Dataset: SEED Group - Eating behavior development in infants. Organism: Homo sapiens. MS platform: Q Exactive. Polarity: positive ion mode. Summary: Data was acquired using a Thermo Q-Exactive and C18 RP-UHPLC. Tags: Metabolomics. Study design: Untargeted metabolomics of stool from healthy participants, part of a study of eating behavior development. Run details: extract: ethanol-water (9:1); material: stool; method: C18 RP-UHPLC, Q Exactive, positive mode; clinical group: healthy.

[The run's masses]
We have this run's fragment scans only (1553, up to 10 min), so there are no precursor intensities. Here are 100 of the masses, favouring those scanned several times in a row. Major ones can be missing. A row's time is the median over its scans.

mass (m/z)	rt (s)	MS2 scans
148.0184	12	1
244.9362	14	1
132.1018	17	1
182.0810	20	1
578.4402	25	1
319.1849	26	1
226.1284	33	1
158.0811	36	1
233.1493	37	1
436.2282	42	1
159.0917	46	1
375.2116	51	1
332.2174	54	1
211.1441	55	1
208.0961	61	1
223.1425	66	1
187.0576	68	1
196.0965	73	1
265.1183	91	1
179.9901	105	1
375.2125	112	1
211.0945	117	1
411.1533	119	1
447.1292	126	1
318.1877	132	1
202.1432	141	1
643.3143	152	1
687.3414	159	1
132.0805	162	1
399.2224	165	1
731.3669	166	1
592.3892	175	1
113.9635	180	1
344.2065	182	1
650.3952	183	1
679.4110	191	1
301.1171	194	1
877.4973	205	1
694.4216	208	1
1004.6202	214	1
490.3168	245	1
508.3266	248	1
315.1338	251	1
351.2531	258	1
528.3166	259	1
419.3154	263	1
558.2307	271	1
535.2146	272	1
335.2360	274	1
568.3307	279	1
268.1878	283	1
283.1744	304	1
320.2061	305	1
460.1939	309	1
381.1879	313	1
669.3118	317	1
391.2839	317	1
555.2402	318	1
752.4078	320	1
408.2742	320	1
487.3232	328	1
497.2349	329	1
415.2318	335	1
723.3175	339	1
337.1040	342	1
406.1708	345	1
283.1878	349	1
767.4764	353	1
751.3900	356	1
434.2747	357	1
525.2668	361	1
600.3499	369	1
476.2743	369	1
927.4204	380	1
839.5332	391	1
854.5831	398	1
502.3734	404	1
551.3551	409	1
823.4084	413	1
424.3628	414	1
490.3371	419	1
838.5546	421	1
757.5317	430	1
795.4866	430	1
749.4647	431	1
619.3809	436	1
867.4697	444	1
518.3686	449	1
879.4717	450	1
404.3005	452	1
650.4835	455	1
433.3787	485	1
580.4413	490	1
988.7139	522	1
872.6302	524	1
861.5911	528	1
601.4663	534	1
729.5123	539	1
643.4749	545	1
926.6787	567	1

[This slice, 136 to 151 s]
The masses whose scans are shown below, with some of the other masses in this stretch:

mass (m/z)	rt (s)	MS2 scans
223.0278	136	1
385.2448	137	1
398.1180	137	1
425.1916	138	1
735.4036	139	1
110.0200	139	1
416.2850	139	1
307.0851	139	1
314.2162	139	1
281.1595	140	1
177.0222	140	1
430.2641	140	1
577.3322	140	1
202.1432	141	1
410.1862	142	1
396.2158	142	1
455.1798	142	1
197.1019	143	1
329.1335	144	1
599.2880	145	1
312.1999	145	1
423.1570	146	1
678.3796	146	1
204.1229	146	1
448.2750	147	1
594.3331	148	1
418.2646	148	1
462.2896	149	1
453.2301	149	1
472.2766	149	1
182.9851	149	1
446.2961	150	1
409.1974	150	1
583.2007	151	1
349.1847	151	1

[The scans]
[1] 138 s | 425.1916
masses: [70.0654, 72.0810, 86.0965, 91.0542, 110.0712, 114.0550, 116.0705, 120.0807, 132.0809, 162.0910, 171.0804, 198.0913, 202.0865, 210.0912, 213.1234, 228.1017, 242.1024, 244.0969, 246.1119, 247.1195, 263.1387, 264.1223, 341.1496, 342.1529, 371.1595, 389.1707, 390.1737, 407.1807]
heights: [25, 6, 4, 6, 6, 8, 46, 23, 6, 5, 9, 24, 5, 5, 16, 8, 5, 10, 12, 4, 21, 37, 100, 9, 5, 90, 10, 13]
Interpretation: Likely formula C20H28N2O8 ([M+H]+, ion C20H29N2O8+). (p = 0.95).
Peak assignments: 407.1807 = C20H27N2O7+ | 389.1707 = C20H25N2O6+ | 371.1595 = C20H23N2O5+ | 341.1496 = C19H21N2O4+ | 264.1223 = C14H18NO4+ | 263.1387 = C14H19N2O3+ | 246.1119 = C14H16NO3+ | 244.0969 = C14H14NO3+ | 242.1024 = C11H16NO5+ | 228.1017 = C14H14NO2+ | 213.1234 = C10H17N2O3+ | 210.0912 = C14H12NO+ | 202.0865 = C12H12NO2+ | 198.0913 = C13H12NO+ | 171.0804 = C12H11O+ | 162.0910 = C10H12NO+ | 132.0809 = C9H10N+ | 120.0807 = C8H10N+ | 116.0705 = C5H10NO2+ | 114.0550 = C5H8NO2+ | 91.0542 = C7H7+ | 86.0965 = C5H12N+ | 72.0810 = C4H10N+ | 70.0654 = C4H8N+
Chance of each structure for C20H28N2O8 [M+H]+: O=C(CNC(Cc1ccccc1)C(=O)N1CCCC1C(=O)O)C(O)C(O)C(O)CO (in silico) 0.13 | O=C(O)C1CCCN1C(=O)C(Cc1ccccc1)NCC1(O)OC(CO)C(O)C1O (in silico) 0.04 | other 0.83

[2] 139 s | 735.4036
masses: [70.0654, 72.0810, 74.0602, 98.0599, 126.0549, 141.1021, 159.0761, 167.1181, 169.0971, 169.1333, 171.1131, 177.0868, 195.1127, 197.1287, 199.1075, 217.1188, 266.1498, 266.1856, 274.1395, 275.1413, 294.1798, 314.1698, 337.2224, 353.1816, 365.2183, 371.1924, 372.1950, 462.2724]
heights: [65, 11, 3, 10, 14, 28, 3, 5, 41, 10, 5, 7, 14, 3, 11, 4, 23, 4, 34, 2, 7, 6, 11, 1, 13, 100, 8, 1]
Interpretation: Tentative composition C34H55N8O10+. (p = 0.78). Class: Polypeptides.
Peak assignments: 274.1395 = C11H20N3O5+ | 266.1856 = C14H24N3O2+ | 266.1498 = C13H20N3O3+ | 199.1075 = C9H15N2O3+ | 195.1127 = C10H15N2O2+ | 177.0868 = C6H13N2O4+ | 171.1131 = C8H15N2O2+ | 169.1333 = C9H17N2O+ | 169.0971 = C8H13N2O2+ | 167.1181 = C9H15N2O+ | 141.1021 = C7H13N2O+ | 126.0549 = C6H8NO2+ | 98.0599 = C5H8NO+ | 72.0810 = C4H10N+ | 70.0654 = C4H8N+

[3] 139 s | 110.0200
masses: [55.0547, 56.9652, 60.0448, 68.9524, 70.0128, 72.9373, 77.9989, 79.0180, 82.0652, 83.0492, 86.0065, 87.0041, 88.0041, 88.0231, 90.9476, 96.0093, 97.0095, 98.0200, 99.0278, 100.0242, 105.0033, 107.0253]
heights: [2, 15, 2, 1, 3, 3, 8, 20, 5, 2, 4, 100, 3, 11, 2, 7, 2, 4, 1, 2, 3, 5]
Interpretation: Likely inorganic or metal-containing ion. A better scan would help confirm this. (p = 0.89)

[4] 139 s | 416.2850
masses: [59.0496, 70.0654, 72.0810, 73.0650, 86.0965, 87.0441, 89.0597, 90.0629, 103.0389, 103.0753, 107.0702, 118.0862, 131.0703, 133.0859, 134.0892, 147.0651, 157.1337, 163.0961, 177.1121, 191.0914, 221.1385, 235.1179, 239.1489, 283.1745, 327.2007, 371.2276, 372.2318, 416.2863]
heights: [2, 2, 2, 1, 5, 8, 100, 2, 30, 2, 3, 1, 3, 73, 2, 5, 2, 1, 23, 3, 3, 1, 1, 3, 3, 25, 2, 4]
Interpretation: Likely formula C18H38O9 ([M+NH4]+, ion C18H42NO9+). (p = 0.83).
Peak assignments: 416.2863 = C18H42NO9+ (precursor) | 371.2276 = C16H35O9+ | 177.1121 = C8H17O4+ | 147.0651 = C6H11O4+ | 103.0389 = C4H7O3+ | 89.0597 = C4H9O2+ | 87.0441 = C4H7O2+
Chance of each structure for C18H38O9 [M+NH4]+: 3,6,9,12,15,18,21,24-octaoxahexacosan-1-ol, CCOCCOCCOCCOCCOCCOCCOCCOCCO 0.41 | other 0.59

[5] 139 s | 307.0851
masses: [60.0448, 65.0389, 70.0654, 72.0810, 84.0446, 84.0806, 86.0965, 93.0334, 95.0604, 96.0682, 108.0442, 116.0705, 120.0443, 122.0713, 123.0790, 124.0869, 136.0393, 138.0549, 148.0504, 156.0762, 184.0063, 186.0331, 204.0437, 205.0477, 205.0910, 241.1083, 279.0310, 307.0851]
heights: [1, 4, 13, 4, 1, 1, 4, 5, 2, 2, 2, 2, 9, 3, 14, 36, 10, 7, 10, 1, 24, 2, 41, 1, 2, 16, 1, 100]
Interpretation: [M+H]+ of C13H14N4O3S, probably Cc1cc(C)nc(NS(=O)(=O)c2ccc(NC=O)cc2)n1. (p = 0.72). Class: Benzene and substituted derivatives.
Peak assignments: 307.0851 = C13H15N4O3S+ (precursor) | 241.1083 = C13H13N4O+ | 204.0437 = C6H10N3O3S+ | 184.0063 = C7H6NO3S+ from *S(=O)(=O)c1ccc(NC=O)cc1 | 148.0504 = C7H6N3O+ | 138.0549 = C7H8NO2+ | 136.0393 = C7H6NO2+ | 124.0869 = C6H10N3+ from *Nc1nc(C)cc(C)n1 | 123.0790 = C6H9N3+• | 122.0713 = C6H8N3+ from *Nc1nc(C)cc(C)n1 | 120.0443 = C7H6NO+ from *c1ccc(NC=O)cc1 | 116.0705 = C5H10NO2+ | 108.0442 = C6H6NO+ | 93.0334 = C6H5O+ | 72.0810 = C4H10N+ | 70.0654 = C4H8N+ | 65.0389 = C5H5+
Chance of each structure for C13H14N4O3S [M+H]+: Cc1cc(C)nc(NS(=O)(=O)c2ccc(NC=O)cc2)n1 0.72 | other 0.28

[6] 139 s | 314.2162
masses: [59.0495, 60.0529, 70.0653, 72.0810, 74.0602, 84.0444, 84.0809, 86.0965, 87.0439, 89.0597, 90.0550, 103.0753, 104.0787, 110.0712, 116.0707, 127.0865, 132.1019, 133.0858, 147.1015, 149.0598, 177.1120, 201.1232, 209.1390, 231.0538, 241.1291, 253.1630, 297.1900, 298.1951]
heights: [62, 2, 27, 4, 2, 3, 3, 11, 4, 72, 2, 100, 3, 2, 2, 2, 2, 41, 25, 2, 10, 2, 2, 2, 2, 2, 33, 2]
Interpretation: Composition C13H32NO7+; not identified further. (p = 1.00).
Peak assignments: 297.1900 = C13H29O7+ | 147.1015 = C7H15O3+ | 103.0753 = C5H11O2+ | 89.0597 = C4H9O2+ | 59.0495 = C3H7O+

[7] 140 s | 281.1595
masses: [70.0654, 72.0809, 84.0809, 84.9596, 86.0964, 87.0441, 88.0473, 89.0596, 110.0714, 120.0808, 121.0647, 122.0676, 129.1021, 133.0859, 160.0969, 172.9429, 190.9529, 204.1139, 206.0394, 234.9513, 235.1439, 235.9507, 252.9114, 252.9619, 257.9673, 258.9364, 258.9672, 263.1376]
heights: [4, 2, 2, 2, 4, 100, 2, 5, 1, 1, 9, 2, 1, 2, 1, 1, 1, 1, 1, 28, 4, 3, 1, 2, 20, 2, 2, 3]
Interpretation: Likely formula C12H24O7 ([M+H]+, ion C12H25O7+). (p = 0.96).
Peak assignments: 121.0647 = C8H9O+ | 89.0596 = C4H9O2+ | 87.0441 = C4H7O2+
Chance of each structure for C12H24O7 [M+H]+: CC(=O)OCCOCCOCCOCCOCCO (in silico) 0.11 | 1,4,7,10,13,16-hexaoxacyclooctadecan-2-ol, OC1COCCOCCOCCOCCOCCO1 0.06 | other 0.83

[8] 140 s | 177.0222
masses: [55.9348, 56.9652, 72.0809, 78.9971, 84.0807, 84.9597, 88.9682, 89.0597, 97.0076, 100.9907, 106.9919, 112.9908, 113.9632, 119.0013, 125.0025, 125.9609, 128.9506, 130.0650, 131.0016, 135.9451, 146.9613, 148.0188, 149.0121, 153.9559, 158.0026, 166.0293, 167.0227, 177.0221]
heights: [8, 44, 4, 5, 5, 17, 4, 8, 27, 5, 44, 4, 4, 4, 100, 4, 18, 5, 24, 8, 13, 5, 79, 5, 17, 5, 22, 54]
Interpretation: Reads as calcium adduct ion (CaC8H9O2+). (p = 0.59)

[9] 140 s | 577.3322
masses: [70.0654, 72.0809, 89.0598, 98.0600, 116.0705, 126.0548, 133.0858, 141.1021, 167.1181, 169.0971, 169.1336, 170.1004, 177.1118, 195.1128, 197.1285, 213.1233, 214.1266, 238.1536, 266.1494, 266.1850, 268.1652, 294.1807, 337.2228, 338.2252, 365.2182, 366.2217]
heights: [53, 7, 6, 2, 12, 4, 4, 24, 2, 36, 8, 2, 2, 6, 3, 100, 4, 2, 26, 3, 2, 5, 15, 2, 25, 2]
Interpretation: Likely formula C28H44N6O7 ([M+H]+, ion C28H45N6O7+). (p = 0.97).
Peak assignments: 365.2182 = C18H29N4O4+ | 294.1807 = C15H24N3O3+ | 266.1494 = C13H20N3O3+ | 213.1233 = C10H17N2O3+ | 195.1128 = C10H15N2O2+ | 169.1336 = C9H17N2O+ | 169.0971 = C8H13N2O2+ | 141.1021 = C7H13N2O+ | 116.0705 = C5H10NO2+ | 72.0809 = C4H10N+ | 70.0654 = C4H8N+
Chance of each structure for C28H44N6O7 [M+H]+: CC(N)C(=O)N1CCCC1C(=O)N1CCCC1C(=O)NC(C(=O)N1CCCC1C(=O)N1CCCC1C(=O)O)C(C)C (in silico) 0.19 | other 0.81

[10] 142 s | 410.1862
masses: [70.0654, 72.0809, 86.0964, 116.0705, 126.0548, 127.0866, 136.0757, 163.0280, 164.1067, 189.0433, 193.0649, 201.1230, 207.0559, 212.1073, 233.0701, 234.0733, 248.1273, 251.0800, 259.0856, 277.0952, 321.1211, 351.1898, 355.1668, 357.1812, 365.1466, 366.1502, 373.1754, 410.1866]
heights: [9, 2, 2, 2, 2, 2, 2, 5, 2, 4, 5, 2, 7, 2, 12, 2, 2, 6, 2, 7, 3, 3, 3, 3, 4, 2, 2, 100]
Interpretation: Fragments with one fitting formula: 164.1067 C10H14NO+, 136.0757 C8H10NO+, 127.0866 C6H11N2O+, 126.0548 C6H8NO2+, 116.0705 C5H10NO2+, 86.0964 C5H12N+, 72.0809 C4H10N+, 70.0654 C4H8N+. Commonly read as 136.0757 (tyrosine immonium), 86.0964 (leucine or isoleucine immonium), 70.0654 (proline immonium), though other structures fit.

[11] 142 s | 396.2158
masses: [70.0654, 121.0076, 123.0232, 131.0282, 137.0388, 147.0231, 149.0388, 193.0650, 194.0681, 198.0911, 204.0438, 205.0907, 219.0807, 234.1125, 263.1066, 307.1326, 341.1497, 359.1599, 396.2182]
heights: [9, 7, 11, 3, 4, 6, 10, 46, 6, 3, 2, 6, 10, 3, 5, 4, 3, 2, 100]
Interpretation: Ranked ion formulas (unconfirmed): C24H30NO4+ 0.39. Fragments with one fitting formula: 70.0654 C4H8N+. Commonly read as 70.0654 (proline immonium), though other structures fit.

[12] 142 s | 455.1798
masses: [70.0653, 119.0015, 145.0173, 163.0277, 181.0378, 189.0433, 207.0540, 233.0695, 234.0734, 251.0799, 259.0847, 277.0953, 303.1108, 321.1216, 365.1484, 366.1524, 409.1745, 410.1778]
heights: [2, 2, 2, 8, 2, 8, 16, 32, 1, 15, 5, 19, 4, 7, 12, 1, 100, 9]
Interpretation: Likely metal adduct ion. (p = 0.56)

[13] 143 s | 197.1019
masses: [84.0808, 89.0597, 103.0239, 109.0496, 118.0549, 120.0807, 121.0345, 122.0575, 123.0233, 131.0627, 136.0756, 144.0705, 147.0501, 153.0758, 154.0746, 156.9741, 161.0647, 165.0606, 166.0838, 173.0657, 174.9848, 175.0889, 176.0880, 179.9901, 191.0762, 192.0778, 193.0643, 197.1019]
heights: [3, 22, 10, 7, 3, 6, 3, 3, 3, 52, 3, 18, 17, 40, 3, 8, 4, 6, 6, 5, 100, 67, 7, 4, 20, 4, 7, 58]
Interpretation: Fragments with one fitting formula: 153.0758 C5H13O5+, 109.0496 C3H9O4+, 89.0597 C4H9O2+. Commonly read as 89.0597 (polyethylene glycol unit), though other structures fit.

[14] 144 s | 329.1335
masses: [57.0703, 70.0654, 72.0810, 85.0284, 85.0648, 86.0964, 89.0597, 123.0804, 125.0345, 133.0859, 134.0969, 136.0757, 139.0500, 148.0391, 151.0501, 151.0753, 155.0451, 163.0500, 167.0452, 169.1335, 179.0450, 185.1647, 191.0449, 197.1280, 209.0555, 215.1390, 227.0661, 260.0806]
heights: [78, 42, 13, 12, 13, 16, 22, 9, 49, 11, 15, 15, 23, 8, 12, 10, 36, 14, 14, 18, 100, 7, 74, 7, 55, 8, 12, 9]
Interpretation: Likely formula C14H20N2O7 ([M+H]+, ion C14H21N2O7+). (p = 0.96).
Peak assignments: 227.0661 = C9H11N2O5+ | 215.1390 = C10H19N2O3+ | 209.0555 = C9H9N2O4+ | 197.1280 = C10H17N2O2+ | 179.0450 = C8H7N2O3+ | 169.1335 = C9H17N2O+ | 167.0452 = C7H7N2O3+ | 163.0500 = C8H7N2O2+ | 155.0451 = C6H7N2O3+ | 151.0753 = C9H11O2+ | 151.0501 = C7H7N2O2+ | 148.0391 = C8H6NO2+ | 139.0500 = C6H7N2O2+ | 136.0757 = C8H10NO+ | 134.0969 = C9H12N+ | 125.0345 = C5H5N2O2+ | 123.0804 = C8H11O+ | 89.0597 = C4H9O2+ | 86.0964 = C5H12N+ | 85.0648 = C5H9O+ | 85.0284 = C4H5O2+ | 72.0810 = C4H10N+ | 70.0654 = C4H8N+ | 57.0703 = C4H9+

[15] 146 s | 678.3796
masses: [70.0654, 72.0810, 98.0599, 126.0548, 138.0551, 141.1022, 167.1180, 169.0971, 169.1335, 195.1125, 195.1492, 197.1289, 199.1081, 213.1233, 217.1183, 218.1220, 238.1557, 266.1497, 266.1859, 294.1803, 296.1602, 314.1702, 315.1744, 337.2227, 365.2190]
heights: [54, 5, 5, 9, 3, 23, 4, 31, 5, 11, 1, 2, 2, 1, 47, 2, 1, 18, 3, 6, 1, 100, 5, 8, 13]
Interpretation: Likely formula C32H51N7O9 ([M+H]+, ion C32H52N7O9+). (p = 0.98).
Peak assignments: 365.2190 = C18H29N4O4+ | 314.1702 = C14H24N3O5+ | 294.1803 = C15H24N3O3+ | 266.1497 = C13H20N3O3+ | 217.1183 = C9H17N2O4+ | 195.1125 = C10H15N2O2+ | 169.1335 = C9H17N2O+ | 169.0971 = C8H13N2O2+ | 167.1180 = C9H15N2O+ | 141.1022 = C7H13N2O+ | 126.0548 = C6H8NO2+ | 98.0599 = C5H8NO+ | 72.0810 = C4H10N+ | 70.0654 = C4H8N+
Chance of each structure for C32H51N7O9 [M+H]+: CC(N)C(=O)N1CCCC1C(=O)N1CCCC1C(=O)NC(C(=O)N1CCCC1C(=O)N1CCCC1C(=O)NC(C(=O)O)C(C)O)C(C)C (in silico) 0.17 | other 0.83

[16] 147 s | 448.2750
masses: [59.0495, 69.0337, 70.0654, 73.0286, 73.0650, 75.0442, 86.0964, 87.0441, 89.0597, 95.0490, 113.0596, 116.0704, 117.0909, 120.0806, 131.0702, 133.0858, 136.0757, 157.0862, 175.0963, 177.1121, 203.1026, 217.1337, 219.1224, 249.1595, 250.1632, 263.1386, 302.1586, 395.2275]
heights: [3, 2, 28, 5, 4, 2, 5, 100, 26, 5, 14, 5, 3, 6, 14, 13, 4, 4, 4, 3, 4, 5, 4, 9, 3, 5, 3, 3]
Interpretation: Tentative composition C18H42NO11+. (p = 0.66).
Peak assignments: 219.1224 = C10H19O5+ | 131.0702 = C6H11O3+ | 113.0596 = C6H9O2+ | 95.0490 = C6H7O+ | 89.0597 = C4H9O2+ | 87.0441 = C4H7O2+ | 73.0286 = C3H5O2+

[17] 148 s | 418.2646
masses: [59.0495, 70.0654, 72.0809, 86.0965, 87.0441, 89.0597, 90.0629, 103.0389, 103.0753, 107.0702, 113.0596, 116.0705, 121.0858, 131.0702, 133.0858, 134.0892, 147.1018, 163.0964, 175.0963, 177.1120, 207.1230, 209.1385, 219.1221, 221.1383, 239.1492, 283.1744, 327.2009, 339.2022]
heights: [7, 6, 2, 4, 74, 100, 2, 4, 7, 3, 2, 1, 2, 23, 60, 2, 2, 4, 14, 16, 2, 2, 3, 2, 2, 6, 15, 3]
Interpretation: Likely formula C17H36O10 ([M+NH4]+, ion C17H40NO10+). (p = 0.81).
Peak assignments: 327.2009 = C14H31O8+ | 283.1744 = C12H27O7+ | 177.1120 = C8H17O4+ | 175.0963 = C8H15O4+ | 131.0702 = C6H11O3+ | 103.0753 = C5H11O2+ | 103.0389 = C4H7O3+ | 89.0597 = C4H9O2+ | 87.0441 = C4H7O2+ | 59.0495 = C3H7O+

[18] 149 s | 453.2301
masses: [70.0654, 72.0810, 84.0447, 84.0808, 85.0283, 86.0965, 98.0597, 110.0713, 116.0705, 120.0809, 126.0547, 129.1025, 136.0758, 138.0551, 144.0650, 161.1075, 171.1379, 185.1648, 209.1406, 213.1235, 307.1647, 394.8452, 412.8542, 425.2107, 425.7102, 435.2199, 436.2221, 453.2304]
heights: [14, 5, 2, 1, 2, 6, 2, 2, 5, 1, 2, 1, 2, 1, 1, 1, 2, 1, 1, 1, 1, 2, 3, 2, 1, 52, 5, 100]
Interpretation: Ranked ion formulas (unconfirmed): C27H34ClN2O2+ 0.23; C25H30FN4O3+ 0.12. Losses from the precursor: H2O to 435.2199. Fragments with one fitting formula: 116.0705 C5H10NO2+, 86.0965 C5H12N+, 72.0810 C4H10N+, 70.0654 C4H8N+. Commonly read as 70.0654 (proline immonium), though other structures fit.

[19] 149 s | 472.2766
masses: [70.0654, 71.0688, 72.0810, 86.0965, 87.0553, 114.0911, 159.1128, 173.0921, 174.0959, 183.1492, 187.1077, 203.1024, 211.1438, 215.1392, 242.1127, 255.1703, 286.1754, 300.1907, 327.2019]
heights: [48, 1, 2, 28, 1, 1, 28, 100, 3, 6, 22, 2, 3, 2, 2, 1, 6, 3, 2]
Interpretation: Likely formula C21H37N5O7 ([M+H]+, ion C21H38N5O7+). (p = 0.99).
Peak assignments: 286.1754 = C13H24N3O4+ | 187.1077 = C8H15N2O3+ | 183.1492 = C10H19N2O+ | 173.0921 = C7H13N2O3+ | 159.1128 = C7H15N2O2+ | 86.0965 = C5H12N+ | 70.0654 = C4H8N+

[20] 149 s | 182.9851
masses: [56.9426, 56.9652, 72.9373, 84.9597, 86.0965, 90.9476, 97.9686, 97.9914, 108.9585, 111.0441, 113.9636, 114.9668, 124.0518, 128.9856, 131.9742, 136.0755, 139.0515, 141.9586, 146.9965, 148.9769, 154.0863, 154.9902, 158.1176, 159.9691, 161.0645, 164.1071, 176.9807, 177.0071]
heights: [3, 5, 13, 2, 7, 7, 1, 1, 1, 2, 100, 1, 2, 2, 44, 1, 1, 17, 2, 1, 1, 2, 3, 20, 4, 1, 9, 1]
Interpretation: Likely inorganic or metal-containing ion. (p = 0.80)

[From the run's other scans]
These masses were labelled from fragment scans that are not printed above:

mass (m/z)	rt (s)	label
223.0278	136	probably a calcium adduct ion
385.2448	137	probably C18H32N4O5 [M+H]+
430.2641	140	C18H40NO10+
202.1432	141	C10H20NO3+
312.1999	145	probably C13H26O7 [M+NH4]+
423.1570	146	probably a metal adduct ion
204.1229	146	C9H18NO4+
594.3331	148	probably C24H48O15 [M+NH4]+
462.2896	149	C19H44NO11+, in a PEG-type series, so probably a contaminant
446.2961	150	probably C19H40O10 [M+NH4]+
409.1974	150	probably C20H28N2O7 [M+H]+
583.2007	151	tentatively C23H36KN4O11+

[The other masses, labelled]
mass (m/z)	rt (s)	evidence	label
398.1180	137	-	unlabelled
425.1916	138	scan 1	probably C20H28N2O8 [M+H]+
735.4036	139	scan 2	tentatively C34H55N8O10+
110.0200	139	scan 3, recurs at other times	probably an inorganic or metal-containing ion (perhaps background, or a peak's tail)
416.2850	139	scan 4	probably C18H38O9 [M+NH4]+
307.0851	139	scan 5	likely Cc1cc(C)nc(NS(=O)(=O)c2ccc(NC=O)cc2)n1, C13H14N4O3S [M+H]+
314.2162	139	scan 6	C13H32NO7+
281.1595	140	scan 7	probably C12H24O7 [M+H]+
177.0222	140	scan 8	probably a calcium adduct ion
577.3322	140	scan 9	probably C28H44N6O7 [M+H]+
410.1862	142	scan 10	unlabelled
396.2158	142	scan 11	unlabelled
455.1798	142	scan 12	probably a metal adduct ion
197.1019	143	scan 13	unlabelled
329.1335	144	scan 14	probably C14H20N2O7 [M+H]+
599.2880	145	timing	probably [M+Na]+ of the molecule that gives 594.3331 (C24H48O15)
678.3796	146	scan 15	probably C32H51N7O9 [M+H]+
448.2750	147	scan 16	tentatively C18H42NO11+
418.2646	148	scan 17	probably C17H36O10 [M+NH4]+, in a PEG-type series, so probably a contaminant
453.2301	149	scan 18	unlabelled
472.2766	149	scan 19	probably C21H37N5O7 [M+H]+
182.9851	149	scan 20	probably an inorganic or metal-containing ion
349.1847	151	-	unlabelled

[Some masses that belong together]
- At 148 s, 2 masses probably come from one molecule, C24H48O15: 594.3331 [M+NH4]+ and 599.2880 [M+Na]+.